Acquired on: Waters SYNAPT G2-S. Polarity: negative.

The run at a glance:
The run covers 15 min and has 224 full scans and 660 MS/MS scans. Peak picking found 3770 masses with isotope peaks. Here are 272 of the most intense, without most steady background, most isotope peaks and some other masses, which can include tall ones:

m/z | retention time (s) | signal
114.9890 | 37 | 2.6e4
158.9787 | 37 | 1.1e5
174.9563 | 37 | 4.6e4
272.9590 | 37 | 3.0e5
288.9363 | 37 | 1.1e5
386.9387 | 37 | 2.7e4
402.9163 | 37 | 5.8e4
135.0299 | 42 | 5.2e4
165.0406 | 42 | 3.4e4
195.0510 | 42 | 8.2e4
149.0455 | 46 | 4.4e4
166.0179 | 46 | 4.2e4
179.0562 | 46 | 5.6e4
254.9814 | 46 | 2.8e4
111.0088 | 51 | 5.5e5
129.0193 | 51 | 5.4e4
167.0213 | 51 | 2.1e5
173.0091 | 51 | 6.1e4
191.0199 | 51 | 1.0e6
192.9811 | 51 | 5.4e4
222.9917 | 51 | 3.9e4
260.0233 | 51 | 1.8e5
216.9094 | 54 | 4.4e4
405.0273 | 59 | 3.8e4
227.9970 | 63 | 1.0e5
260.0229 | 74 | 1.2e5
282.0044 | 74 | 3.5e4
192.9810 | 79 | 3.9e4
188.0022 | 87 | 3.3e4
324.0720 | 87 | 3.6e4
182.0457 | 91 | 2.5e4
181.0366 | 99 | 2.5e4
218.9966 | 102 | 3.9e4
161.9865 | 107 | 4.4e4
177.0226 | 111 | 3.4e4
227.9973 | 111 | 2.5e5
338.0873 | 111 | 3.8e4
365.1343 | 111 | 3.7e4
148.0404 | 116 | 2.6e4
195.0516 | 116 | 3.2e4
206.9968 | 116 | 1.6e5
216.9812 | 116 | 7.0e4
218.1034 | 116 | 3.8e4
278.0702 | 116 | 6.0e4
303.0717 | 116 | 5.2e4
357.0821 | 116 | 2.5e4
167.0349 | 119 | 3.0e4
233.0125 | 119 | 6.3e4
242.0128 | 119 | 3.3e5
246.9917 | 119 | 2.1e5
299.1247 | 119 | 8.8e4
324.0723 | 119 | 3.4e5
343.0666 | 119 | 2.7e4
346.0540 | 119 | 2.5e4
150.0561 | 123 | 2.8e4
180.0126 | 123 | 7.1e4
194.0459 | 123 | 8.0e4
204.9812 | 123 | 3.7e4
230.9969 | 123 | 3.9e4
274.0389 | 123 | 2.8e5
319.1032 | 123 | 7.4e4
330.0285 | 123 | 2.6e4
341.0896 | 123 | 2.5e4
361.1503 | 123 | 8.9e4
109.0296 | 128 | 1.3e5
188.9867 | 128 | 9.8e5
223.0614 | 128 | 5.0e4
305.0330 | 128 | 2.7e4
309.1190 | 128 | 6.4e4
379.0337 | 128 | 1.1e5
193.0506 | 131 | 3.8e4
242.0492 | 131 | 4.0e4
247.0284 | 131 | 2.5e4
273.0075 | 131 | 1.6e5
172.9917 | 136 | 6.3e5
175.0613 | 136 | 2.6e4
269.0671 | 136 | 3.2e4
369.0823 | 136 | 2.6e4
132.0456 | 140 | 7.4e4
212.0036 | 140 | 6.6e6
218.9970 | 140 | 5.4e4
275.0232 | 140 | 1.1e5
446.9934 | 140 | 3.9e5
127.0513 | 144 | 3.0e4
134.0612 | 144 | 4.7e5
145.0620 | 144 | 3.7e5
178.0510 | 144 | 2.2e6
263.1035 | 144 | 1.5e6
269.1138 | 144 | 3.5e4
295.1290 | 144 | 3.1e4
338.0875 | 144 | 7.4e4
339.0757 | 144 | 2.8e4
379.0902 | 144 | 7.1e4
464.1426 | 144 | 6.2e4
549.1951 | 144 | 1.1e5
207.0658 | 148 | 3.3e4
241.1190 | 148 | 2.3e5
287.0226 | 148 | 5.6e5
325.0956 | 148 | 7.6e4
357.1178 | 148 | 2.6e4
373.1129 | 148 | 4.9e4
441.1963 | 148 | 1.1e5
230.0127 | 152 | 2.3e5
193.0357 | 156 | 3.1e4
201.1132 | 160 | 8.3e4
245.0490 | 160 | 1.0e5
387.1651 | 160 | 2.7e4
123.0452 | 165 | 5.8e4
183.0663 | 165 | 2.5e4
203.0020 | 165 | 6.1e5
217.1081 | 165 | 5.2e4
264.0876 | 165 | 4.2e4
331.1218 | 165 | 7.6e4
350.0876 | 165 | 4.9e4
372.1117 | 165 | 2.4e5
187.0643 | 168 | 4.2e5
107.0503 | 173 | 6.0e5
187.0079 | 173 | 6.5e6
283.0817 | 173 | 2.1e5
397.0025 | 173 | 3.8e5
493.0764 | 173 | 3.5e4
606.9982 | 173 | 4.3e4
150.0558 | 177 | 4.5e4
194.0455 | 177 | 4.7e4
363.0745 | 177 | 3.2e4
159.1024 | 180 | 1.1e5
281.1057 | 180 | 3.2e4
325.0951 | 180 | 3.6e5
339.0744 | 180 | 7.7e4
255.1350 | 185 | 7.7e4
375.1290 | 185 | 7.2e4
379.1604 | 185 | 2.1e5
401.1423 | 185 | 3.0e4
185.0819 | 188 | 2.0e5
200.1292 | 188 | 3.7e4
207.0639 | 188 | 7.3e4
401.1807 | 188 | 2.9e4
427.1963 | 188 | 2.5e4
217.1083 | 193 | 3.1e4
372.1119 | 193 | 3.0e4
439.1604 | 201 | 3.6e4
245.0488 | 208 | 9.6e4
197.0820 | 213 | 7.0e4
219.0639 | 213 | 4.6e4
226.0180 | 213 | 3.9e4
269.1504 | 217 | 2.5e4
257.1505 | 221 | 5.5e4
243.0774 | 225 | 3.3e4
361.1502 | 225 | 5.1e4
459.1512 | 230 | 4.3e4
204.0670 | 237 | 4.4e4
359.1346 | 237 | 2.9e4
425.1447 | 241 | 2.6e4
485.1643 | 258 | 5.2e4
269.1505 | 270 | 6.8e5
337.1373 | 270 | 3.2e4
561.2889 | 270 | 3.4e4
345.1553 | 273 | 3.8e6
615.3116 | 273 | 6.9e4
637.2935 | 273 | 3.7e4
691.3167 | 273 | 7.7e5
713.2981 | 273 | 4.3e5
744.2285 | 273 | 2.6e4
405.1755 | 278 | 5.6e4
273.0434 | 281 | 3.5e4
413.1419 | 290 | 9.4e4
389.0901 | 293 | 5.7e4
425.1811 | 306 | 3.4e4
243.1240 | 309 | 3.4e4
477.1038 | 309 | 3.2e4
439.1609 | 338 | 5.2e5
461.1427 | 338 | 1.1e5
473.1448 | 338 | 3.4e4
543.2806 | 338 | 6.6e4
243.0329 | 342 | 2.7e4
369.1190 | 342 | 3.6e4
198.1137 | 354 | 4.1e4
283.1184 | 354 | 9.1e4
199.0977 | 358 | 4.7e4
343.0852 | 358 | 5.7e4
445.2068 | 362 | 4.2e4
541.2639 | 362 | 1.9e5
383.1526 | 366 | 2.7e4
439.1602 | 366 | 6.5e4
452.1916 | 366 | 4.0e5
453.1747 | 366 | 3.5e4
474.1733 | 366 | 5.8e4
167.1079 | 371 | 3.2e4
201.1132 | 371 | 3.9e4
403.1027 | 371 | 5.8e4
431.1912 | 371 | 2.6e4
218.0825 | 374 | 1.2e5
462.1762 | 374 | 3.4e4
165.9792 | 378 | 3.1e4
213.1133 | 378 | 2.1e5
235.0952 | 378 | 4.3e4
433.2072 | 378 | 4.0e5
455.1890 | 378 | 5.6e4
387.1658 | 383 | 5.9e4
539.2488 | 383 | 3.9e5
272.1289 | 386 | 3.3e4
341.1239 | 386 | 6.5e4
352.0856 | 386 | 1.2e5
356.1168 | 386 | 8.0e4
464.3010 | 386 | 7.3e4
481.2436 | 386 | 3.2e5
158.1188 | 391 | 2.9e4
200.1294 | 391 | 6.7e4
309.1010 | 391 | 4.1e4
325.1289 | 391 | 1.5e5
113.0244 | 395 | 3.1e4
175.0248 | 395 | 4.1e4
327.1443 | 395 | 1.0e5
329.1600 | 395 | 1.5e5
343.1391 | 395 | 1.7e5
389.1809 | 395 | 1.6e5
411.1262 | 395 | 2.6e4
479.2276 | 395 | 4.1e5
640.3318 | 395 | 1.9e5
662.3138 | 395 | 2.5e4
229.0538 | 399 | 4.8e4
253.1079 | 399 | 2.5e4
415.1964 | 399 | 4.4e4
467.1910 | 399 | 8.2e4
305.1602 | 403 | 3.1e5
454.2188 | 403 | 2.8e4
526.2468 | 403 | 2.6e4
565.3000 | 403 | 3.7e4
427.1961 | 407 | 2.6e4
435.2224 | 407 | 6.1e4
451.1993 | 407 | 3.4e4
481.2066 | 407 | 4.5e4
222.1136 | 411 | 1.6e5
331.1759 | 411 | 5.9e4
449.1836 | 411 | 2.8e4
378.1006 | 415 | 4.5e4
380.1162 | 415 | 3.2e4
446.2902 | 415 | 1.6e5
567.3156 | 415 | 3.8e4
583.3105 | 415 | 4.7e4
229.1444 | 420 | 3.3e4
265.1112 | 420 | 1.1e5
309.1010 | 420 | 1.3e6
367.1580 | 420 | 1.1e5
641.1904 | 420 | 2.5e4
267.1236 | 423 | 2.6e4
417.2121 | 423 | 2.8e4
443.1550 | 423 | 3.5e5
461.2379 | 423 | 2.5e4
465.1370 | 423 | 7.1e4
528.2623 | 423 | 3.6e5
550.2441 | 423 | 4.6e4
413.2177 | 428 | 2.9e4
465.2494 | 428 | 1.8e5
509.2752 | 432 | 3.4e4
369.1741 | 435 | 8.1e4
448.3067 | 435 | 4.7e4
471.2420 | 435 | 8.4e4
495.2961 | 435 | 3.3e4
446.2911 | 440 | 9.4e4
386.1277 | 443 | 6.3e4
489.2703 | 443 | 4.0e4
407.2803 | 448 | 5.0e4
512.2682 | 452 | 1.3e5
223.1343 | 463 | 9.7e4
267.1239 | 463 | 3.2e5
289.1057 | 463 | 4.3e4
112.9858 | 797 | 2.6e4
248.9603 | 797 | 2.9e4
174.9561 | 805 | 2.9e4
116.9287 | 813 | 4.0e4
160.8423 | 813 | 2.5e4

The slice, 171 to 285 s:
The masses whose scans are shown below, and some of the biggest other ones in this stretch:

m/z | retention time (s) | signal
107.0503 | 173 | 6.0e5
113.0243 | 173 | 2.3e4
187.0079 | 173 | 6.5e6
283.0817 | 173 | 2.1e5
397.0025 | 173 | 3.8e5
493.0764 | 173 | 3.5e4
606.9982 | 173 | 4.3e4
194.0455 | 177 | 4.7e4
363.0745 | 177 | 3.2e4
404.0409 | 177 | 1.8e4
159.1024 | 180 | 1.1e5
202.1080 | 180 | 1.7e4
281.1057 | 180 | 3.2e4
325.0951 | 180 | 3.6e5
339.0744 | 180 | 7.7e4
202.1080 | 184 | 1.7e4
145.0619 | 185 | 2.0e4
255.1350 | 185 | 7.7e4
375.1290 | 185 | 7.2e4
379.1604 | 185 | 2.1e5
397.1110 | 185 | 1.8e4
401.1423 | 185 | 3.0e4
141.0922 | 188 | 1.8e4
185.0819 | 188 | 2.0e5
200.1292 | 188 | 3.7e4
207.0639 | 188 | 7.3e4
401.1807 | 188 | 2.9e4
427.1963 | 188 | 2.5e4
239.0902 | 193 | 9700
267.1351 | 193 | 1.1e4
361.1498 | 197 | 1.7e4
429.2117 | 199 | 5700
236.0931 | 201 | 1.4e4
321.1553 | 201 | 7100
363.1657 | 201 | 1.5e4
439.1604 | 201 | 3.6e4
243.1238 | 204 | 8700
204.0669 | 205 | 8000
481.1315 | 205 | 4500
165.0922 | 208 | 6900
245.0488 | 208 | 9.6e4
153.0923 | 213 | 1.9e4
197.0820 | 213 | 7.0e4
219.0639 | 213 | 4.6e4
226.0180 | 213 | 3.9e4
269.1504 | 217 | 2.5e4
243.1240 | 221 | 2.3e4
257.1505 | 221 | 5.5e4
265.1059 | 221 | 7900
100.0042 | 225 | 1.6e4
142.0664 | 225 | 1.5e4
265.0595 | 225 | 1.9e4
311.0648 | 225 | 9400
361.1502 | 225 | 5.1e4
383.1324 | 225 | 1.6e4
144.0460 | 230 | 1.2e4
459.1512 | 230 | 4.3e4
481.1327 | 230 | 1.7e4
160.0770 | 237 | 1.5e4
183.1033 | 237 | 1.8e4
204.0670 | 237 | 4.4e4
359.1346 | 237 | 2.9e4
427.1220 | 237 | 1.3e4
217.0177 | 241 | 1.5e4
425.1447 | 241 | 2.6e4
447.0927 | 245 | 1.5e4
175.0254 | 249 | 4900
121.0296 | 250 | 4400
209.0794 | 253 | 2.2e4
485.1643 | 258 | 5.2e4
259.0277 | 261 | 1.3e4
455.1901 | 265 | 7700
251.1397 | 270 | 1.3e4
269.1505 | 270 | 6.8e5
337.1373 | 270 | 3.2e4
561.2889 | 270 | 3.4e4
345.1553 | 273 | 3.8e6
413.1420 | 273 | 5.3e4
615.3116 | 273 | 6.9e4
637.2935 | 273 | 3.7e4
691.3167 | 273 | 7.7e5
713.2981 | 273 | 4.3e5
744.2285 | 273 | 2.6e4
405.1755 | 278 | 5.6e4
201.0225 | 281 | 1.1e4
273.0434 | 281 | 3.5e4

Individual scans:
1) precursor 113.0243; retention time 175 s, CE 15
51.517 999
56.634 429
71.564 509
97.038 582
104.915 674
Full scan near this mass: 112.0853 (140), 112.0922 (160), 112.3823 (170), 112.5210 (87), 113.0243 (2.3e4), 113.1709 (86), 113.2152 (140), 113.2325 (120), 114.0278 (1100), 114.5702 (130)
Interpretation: Ion formula probably C5H5O3-. This scan alone may not settle the call. Much of the strong signal is not assigned to this ion.

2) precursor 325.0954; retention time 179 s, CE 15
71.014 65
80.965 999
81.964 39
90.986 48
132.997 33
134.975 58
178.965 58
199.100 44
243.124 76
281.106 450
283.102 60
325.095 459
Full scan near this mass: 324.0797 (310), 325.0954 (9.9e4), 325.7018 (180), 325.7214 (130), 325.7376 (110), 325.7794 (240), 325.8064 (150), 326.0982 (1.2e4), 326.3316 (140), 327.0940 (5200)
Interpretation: C12H21O8S-; most likely C12H22O8S as [M-H]-. No structure assigned.
Peak assignments: 325.095: C12H21O8S- (precursor) | 281.106: C11H21O6S- (CO2 lost) | 243.124: C12H19O5- (H2O3S lost) | 178.965: C4H3O6S- | 134.975: C3H3O4S- | 90.986: C2H3O2S- | 80.965: HO3S- | 71.014: C3H3O2-

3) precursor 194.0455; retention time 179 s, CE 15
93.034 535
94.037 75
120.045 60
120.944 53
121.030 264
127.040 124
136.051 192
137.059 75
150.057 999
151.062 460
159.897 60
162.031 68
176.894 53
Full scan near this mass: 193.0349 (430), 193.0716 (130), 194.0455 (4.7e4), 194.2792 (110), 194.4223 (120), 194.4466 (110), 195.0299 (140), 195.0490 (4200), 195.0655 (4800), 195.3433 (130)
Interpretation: Composition C9H8NO4-; not identified further. Class: Carboxylic acids and derivatives.
Peak assignments: 150.057: C8H8NO2- (CO2 lost) | 127.040: C6H7O3- (C3HNO lost) | 121.030: C7H5O2- (C2H3NO2 lost) | 120.045: C7H6NO- (C2H2O3 lost) | 93.034: C6H5O-

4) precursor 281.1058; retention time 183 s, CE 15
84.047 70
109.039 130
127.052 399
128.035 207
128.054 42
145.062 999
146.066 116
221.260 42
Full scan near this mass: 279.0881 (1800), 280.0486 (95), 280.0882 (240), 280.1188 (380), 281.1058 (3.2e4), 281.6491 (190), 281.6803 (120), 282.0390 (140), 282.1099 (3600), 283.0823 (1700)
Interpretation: Elutes with scan 2, whose fragments include this mass, so it may be a piece broken off in the ion source. Without that clue: Fragments with one fitting formula: 84.047 C4H6NO-. No formula scored well. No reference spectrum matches.

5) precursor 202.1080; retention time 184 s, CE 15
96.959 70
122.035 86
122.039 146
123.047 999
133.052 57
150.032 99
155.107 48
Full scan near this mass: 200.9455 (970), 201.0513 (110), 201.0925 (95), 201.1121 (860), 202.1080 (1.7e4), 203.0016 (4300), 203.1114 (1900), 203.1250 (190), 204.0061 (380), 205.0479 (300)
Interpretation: Ion formula probably C9H16NO4-. This ion alone may not settle the call. Much of the strong signal is not assigned to this ion.

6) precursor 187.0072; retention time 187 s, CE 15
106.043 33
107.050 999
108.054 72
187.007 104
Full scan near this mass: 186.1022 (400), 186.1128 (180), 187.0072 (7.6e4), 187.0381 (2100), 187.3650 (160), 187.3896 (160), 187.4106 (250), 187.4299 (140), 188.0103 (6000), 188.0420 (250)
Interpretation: [M-H]- of C7H8O4S, probably p-Cresol sulfate, Cc1ccc(OS(=O)(=O)O)cc1. Class: Organic sulfuric acids and derivatives.
Peak assignments: 187.007: C7H7O4S- (precursor) | 107.050: C7H7O- (*Oc1ccc(C)cc1)
Candidates for C7H8O4S [M-H]-, with the chance of each: p-Cresol sulfate, Cc1ccc(OS(=O)(=O)O)cc1 (0.71) | o-cresol sulfate, Cc1ccccc1OS(=O)(=O)O (0.05) | none of these (0.24)

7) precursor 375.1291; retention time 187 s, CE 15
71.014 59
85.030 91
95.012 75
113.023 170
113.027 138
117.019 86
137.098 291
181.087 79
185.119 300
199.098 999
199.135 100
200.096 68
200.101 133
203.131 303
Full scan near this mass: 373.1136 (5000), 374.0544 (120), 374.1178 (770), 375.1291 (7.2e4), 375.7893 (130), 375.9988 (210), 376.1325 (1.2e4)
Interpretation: Ion formula probably C16H23O10-.
Peak assignments: 203.131: C10H19O4- | 199.135: C11H19O3- | 199.098: C10H15O4- | 185.119: C10H17O3- | 181.087: C10H13O3- | 137.098: C9H13O- | 117.019: C4H5O4- | 85.030: C4H5O2- | 71.014: C3H3O2-

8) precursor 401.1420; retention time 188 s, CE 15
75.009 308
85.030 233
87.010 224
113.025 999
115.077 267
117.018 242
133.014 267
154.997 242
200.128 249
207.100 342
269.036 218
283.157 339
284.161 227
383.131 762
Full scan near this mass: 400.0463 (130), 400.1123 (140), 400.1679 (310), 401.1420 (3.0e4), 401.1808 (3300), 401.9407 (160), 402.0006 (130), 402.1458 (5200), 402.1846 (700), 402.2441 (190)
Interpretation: Ion formula probably C18H25O10-. This scan alone may not settle the call.

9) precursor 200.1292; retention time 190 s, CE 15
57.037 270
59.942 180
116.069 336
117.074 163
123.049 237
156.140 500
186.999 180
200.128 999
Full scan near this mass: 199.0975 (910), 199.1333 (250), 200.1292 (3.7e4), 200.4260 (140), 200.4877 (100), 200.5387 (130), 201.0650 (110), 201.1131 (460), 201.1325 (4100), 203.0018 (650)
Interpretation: Ion formula probably C10H18NO3-.

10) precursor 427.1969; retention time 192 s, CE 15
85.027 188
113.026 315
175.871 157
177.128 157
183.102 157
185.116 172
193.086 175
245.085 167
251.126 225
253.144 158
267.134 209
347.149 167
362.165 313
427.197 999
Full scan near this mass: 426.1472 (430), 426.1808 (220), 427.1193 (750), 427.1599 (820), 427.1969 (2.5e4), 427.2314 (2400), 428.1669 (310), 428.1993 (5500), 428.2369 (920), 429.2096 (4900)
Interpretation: Ion formula probably C21H31O9-. This scan alone may not settle the call.

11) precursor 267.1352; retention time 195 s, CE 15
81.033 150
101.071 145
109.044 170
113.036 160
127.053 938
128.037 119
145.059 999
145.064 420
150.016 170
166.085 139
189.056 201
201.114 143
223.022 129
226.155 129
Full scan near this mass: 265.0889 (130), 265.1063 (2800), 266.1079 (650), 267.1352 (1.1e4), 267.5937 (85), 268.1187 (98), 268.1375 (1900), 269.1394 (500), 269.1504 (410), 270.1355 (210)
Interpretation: C13H19N2O4-; most likely C13H20N2O4 as [M-H]-. No structure assigned. Much of the strong signal is not assigned to this ion.

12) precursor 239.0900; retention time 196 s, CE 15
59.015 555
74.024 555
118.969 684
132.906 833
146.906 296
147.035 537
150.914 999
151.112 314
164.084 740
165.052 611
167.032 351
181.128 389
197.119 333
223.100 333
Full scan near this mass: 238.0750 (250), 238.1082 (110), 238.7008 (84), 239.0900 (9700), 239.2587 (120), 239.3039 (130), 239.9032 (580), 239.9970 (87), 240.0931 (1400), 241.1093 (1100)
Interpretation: Composition C10H16NaO5-; not identified further. This ion alone may not settle the call. Much of the strong signal is not assigned to this ion.

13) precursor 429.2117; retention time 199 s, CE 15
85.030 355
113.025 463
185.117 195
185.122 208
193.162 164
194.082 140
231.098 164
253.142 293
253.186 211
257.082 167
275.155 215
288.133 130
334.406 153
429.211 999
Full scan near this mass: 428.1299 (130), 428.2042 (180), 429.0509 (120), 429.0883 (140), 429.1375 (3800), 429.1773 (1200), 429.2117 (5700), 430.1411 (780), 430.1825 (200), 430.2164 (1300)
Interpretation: Fragments with one fitting formula: 113.025 C5H5O3-, 85.030 C4H5O2-. Often a marker: 113.025 (hexuronic acid or hexose fragment); isomers are possible. No formula scored well. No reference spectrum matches. The spectrum may be mixed.

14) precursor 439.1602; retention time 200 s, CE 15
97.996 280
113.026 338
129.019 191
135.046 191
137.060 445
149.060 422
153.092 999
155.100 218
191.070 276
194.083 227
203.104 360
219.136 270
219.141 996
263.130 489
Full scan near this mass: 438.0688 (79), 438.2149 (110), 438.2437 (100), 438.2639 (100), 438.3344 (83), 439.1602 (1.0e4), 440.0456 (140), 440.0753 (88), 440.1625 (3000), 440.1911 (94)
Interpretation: Ion formula probably C21H27O10-. This scan alone may not settle the call.
Peak assignments: 263.130: C15H19O4- | 219.141: C14H19O2- | 191.070: C11H11O3- | 153.092: C9H13O2- | 149.060: C9H9O2- | 137.060: C8H9O2- | 135.046: C8H7O2- | 129.019: C5H5O4- | 113.026: C5H5O3-

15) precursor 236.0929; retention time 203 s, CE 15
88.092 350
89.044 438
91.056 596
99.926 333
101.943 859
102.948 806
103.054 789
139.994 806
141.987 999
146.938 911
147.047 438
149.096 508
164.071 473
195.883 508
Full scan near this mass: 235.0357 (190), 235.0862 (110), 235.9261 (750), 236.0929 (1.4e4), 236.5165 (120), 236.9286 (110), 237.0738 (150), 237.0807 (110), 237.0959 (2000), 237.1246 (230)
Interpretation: Composition C12H14NO4-; not identified further. This scan alone may not settle the call. Much of the strong signal is not assigned to this ion.

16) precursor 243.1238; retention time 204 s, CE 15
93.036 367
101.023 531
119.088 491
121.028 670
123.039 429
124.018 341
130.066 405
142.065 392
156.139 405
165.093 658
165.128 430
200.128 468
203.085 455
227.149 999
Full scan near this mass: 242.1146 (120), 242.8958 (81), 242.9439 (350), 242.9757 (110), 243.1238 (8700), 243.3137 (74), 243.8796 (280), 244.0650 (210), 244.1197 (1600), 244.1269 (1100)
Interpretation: Composition C12H19O5-; not identified further. This scan alone may not settle the call. Much of the strong signal is not assigned to this ion.

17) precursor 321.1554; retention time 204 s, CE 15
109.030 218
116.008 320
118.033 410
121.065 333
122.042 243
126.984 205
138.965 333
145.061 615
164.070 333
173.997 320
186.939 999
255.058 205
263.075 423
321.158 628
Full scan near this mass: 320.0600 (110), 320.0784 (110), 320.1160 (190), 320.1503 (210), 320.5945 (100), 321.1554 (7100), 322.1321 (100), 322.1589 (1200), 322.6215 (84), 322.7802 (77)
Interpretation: Ion formula probably C14H25O8-. This scan alone may not settle the call. Much of the strong signal is not assigned to this ion.

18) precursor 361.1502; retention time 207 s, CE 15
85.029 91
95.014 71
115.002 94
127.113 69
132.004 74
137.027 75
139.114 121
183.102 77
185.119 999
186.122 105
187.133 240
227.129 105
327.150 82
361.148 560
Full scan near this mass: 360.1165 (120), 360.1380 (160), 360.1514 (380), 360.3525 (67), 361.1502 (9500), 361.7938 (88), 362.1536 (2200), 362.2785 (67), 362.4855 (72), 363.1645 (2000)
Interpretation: Ion formula probably C16H25O9-.
Peak assignments: 361.148: C16H25O9- (precursor) | 227.129: C12H19O4- | 187.133: C10H19O3- | 185.119: C10H17O3- | 183.102: C10H15O3- | 139.114: C9H15O- | 127.113: C8H15O- | 115.002: C4H3O4- | 95.014: C5H3O2- | 85.029: C4H5O2-

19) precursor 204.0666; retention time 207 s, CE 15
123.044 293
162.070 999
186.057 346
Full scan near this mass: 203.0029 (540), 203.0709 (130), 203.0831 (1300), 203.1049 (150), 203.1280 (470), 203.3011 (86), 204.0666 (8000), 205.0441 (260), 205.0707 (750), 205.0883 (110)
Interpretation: C11H10NO3-; most likely C11H11NO3 as [M-H]-. No structure assigned.
Peak assignments: 186.057: C11H8NO2- (H2O lost) | 123.044: C7H7O2- (C4H3NO lost)
Candidates for C11H11NO3 [M-H]-, with the chance of each: Indolelactic acid, O=C(O)C(O)Cc1c[nH]c2ccccc12 (0.26) | none of these (0.74)

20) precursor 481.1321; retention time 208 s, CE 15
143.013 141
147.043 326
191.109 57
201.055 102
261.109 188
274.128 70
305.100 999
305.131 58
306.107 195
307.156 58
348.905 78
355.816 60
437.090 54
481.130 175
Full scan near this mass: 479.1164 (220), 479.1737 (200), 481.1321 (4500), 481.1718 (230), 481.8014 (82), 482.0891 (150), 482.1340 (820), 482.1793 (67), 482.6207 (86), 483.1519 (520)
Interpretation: Ion formula probably C20H26NaO12-. This ion alone may not settle the call.
Peak assignments: 481.130: C20H26NaO12- (precursor) | 307.156: C17H23O5- | 305.100: C14H18NaO6- | 261.109: C13H18NaO4- | 201.055: C12H9O3- | 191.109: C12H15O2- | 147.043: C7H8NaO2-

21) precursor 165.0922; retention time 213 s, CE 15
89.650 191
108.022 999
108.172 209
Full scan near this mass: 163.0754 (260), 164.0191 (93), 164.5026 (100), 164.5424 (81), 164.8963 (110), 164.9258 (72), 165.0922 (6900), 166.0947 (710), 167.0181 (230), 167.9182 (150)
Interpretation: C10H13O2-; most likely C10H14O2 as [M-H]-. No structure assigned. This scan alone may not settle the call.
Candidates for C10H14O2 [M-H]-, with the chance of each: 4-Butylresorcinol, CCCCc1ccc(O)cc1O (0.20) | 4-(2-methylpropyl)benzene-1,2-diol, CC(C)Cc1ccc(O)c(O)c1 (0.07) | 2-butylbenzene-1,4-diol, CCCCc1cc(O)ccc1O (0.04) | none of these (0.69)

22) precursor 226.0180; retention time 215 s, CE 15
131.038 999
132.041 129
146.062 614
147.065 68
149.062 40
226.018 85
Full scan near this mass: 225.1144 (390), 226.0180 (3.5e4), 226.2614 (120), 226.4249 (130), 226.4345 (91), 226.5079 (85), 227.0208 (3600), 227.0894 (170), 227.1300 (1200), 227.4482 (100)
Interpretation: C9H8NO4S-; most likely C9H9NO4S as [M-H]-. No structure assigned.
Peak assignments: 226.018: C9H8NO4S- (precursor) | 146.062: C9H8NO- (SO3 lost)
Candidates for C9H9NO4S [M-H]-, with the chance of each: Cn1ccc2cc(OS(=O)(=O)O)ccc21 (in silico) (0.08) | Cn1cc(OS(=O)(=O)O)c2ccccc21 (in silico) (0.04) | none of these (0.88)

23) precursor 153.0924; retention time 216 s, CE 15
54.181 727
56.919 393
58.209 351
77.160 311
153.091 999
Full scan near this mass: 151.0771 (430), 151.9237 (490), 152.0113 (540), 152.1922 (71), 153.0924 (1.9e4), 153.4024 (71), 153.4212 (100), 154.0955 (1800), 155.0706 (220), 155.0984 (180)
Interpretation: Composition C9H13O2-; not identified further. May be an in-source fragment. Much of the strong signal is not assigned to this ion.

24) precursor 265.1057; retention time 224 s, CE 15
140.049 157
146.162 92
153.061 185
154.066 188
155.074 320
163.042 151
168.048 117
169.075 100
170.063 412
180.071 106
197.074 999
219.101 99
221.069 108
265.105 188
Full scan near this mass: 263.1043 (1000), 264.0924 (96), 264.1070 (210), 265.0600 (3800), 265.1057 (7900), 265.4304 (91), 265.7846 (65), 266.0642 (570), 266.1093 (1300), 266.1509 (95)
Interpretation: Composition C12H18NaO5-; not identified further. This ion alone may not settle the call. Much of the strong signal is not assigned to this ion.

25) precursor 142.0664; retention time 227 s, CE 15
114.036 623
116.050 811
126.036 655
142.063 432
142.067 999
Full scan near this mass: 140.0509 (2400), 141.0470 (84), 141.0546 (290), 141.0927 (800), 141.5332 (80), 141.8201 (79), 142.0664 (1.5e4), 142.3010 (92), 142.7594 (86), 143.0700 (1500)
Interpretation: C10H8N-; most likely C10H9N as [M-H]-. No structure assigned.
Peak assignments: 142.067: C10H8N- (precursor) | 116.050: C8H6N- (C2H2 lost)

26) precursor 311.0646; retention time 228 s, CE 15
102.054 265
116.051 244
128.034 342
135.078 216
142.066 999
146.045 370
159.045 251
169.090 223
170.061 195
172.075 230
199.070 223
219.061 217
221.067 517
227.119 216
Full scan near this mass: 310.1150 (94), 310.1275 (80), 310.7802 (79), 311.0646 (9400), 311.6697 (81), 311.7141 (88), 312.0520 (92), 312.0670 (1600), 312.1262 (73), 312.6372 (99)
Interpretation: Ion formula probably C14H12N2NaO5-. This ion alone may not settle the call.

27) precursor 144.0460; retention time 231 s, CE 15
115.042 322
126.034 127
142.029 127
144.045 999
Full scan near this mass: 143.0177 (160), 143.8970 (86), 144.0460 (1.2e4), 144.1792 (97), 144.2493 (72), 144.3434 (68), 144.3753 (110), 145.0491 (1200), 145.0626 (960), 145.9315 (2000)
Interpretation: C9H6NO-; most likely C9H7NO as [M-H]-. No structure assigned.
Candidates for C9H7NO [M-H]-, with the chance of each: Indole-3-carboxaldehyde, O=Cc1c[nH]c2ccccc12 (0.26) | Indole-4-carboxaldehyde, O=Cc1cccc2[nH]ccc12 (0.07) | Indole-7-carboxaldehyde, O=Cc1cccc2cc[nH]c12 (0.07) | 3-phenyliminoprop-1-en-1-one, O=C=CC=Nc1ccccc1 (0.03) | none of these (0.57)

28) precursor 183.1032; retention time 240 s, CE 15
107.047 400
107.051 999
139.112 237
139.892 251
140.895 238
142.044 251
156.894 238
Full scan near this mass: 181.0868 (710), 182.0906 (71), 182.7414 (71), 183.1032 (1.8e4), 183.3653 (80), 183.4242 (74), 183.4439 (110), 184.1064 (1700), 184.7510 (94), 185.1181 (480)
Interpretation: Ion formula probably C10H15O3-. This scan alone may not settle the call. Much of the strong signal is not assigned to this ion.

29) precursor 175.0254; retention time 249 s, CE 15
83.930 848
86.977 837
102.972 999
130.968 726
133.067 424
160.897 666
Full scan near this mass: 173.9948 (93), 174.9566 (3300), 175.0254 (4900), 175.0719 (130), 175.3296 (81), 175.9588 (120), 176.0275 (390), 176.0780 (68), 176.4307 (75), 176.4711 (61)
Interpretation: Ion formula probably C6H7O6-. This scan alone may not settle the call. Much of the strong signal is not assigned to this ion.

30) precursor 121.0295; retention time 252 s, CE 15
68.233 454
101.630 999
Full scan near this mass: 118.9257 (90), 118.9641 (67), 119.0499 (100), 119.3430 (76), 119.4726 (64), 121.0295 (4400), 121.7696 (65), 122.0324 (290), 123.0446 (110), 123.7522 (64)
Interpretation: Ion formula probably C7H5O2-. May be an in-source fragment. Much of the strong signal is not assigned to this ion.

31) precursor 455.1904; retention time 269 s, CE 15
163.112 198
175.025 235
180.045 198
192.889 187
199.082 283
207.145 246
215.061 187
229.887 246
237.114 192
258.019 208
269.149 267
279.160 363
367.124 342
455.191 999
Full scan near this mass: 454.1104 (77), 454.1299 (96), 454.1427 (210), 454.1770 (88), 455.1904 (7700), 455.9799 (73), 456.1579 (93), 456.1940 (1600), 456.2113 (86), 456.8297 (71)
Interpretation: Ion formula probably C22H31O10-. This scan alone may not settle the call. Much of the strong signal is not assigned to this ion.

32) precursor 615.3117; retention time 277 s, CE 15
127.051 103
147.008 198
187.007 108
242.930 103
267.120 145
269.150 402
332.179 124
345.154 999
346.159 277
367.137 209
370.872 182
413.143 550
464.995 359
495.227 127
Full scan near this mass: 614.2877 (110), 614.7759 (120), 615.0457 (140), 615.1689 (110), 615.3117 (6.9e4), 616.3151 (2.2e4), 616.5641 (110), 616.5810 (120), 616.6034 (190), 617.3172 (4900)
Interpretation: C29H47N2O12-; most likely C29H48N2O12 as [M-H]-. No structure assigned. This scan alone may not settle the call.
Peak assignments: 269.150: C13H21N2O4- | 127.051: C5H7N2O2-

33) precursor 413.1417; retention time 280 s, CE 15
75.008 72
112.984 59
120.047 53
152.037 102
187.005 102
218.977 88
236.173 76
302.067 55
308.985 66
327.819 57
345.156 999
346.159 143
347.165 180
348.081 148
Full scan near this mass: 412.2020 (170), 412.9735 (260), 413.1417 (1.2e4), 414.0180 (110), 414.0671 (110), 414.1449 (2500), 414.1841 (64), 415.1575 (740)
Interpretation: Comes out with scan 32, which has this ion among its fragments, so it may be a piece broken off in the ion source. Going by this scan only: Composition C17H26NaO10-; not identified further. This ion alone may not settle the call.
Peak assignments: 75.008: C2H3O3-

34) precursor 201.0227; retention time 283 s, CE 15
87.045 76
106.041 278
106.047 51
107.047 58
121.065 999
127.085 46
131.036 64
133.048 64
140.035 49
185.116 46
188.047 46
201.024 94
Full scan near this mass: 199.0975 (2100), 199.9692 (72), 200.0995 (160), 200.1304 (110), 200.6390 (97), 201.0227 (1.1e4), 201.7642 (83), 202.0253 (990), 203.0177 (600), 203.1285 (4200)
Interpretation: C8H9O4S-; most likely C8H10O4S as [M-H]-. No structure assigned. Class: Organic sulfuric acids and derivatives.
Peak assignments: 201.024: C8H9O4S- (precursor) | 131.036: C5H7O4- (C3H2S lost) | 121.065: C8H9O- (SO3 lost) | 87.045: C4H7O2-
Candidates for C8H10O4S [M-H]-, with the chance of each: 3-ethylphenyl sulfate, CCc1cccc(OS(=O)(=O)O)c1 (0.15) | 4-ethylphenyl hydrogen sulfate, CCc1ccc(OS(=O)(=O)O)cc1 (0.14) | none of these (0.71)

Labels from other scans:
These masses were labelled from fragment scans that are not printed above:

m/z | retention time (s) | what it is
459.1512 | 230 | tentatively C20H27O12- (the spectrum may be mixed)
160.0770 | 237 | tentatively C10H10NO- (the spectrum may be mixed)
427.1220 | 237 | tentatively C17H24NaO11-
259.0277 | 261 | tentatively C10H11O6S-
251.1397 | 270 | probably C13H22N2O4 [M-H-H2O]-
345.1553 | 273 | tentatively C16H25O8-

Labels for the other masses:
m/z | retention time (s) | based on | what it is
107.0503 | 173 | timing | probably an in-source fragment of the molecule that gives 187.0079 (likely p-Cresol sulfate)
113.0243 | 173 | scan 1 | tentatively C5H5O3- (the spectrum may be mixed)
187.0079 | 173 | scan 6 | likely p-Cresol sulfate, C7H8O4S [M-H]-
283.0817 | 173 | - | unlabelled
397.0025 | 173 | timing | probably [2M+Na-2H]- of the molecule that gives 187.0079 (likely p-Cresol sulfate)
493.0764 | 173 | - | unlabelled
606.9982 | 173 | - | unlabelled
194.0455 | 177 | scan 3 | C9H8NO4-
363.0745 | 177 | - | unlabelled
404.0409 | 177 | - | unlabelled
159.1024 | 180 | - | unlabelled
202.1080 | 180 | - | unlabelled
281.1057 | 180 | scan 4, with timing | probably an in-source fragment of the molecule that gives 325.0951 (C12H22O8S)
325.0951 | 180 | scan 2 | probably C12H22O8S [M-H]-
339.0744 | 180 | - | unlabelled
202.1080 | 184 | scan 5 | tentatively C9H16NO4- (the spectrum may be mixed)
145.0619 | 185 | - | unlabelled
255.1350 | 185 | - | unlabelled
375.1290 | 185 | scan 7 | tentatively C16H23O10-
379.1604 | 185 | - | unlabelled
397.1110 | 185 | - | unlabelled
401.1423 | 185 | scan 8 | tentatively C18H25O10-
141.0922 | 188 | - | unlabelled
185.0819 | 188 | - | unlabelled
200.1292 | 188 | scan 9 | tentatively C10H18NO3-
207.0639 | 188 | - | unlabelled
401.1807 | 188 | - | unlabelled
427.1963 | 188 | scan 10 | tentatively C21H31O9-
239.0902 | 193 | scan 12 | probably C10H16NaO5- (the spectrum may be mixed)
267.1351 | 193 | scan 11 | probably C13H20N2O4 [M-H]- (the spectrum may be mixed)
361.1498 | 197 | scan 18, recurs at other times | tentatively C16H25O9- (perhaps background, or a peak's tail)
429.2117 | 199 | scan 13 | unlabelled
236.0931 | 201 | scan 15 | probably C12H14NO4- (the spectrum may be mixed)
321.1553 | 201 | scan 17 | tentatively C14H25O8- (the spectrum may be mixed)
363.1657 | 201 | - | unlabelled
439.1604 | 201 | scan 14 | tentatively C21H27O10-
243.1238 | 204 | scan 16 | probably C12H19O5- (the spectrum may be mixed)
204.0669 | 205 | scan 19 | probably C11H11NO3 [M-H]-
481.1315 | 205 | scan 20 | tentatively C20H26NaO12-
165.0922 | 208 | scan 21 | probably C10H14O2 [M-H]-
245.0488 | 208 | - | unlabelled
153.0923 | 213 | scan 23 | probably C9H13O2- (the spectrum may be mixed)
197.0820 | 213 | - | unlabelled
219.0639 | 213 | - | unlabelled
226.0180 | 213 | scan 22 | probably C9H9NO4S [M-H]-
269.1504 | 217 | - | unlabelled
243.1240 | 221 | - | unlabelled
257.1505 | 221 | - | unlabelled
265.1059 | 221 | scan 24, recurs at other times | probably C12H18NaO5- (the spectrum may be mixed) (perhaps background, or a peak's tail)
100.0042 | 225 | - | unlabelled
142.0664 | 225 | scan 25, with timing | C10H8N-, probably an in-source fragment of the molecule that gives 311.0648 (tentatively C14H12N2NaO5-)
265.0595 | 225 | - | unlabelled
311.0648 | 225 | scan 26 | tentatively C14H12N2NaO5-
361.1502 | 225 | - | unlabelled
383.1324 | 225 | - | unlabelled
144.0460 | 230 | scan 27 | probably C9H7NO [M-H]-
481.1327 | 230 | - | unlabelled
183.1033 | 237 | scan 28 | tentatively C10H15O3- (the spectrum may be mixed)
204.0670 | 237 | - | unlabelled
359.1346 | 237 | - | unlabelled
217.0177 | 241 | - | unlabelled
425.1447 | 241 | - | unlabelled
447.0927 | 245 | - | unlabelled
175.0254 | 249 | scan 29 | tentatively C6H7O6- (the spectrum may be mixed)
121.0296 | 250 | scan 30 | tentatively C7H5O2- (the spectrum may be mixed)
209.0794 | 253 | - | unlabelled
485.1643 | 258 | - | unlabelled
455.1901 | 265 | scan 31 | tentatively C22H31O10- (the spectrum may be mixed)
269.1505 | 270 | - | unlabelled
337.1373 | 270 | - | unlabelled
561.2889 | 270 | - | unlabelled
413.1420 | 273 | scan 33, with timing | C17H26NaO10-, probably an in-source fragment of the molecule that gives 615.3116 (C29H48N2O12)
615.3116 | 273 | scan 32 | probably C29H48N2O12 [M-H]-
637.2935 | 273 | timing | probably [M+Na-2H]- of the molecule that gives 615.3116 (C29H48N2O12)
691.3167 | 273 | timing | probably [2M-H]- of the molecule that gives 345.1553 (tentatively C16H26O8)
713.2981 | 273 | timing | probably [2M+Na-2H]- of the molecule that gives 345.1553 (tentatively C16H26O8)
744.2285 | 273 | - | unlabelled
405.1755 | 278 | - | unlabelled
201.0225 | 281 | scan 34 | probably C8H10O4S [M-H]-
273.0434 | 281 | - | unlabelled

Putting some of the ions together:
- At 173 s, 3 masses probably come from one molecule, likely p-Cresol sulfate (C7H8O4S): 187.0079 [M-H]-, 397.0025 [2M+Na-2H]- and 107.0503 fragment.
- At 180 s, 2 masses probably come from one molecule, C12H22O8S: 325.0951 [M-H]- and 281.1057 fragment.
- At 273 s, 3 masses probably come from one molecule, C29H48N2O12: 615.3116 [M-H]-, 637.2935 [M+Na-2H]- and 413.1420 fragment.
- At 273 s, 3 masses probably come from one molecule, C16H26O8: 345.1553 [M-H]-, 691.3167 [2M-H]- and 713.2981 [2M+Na-2H]-.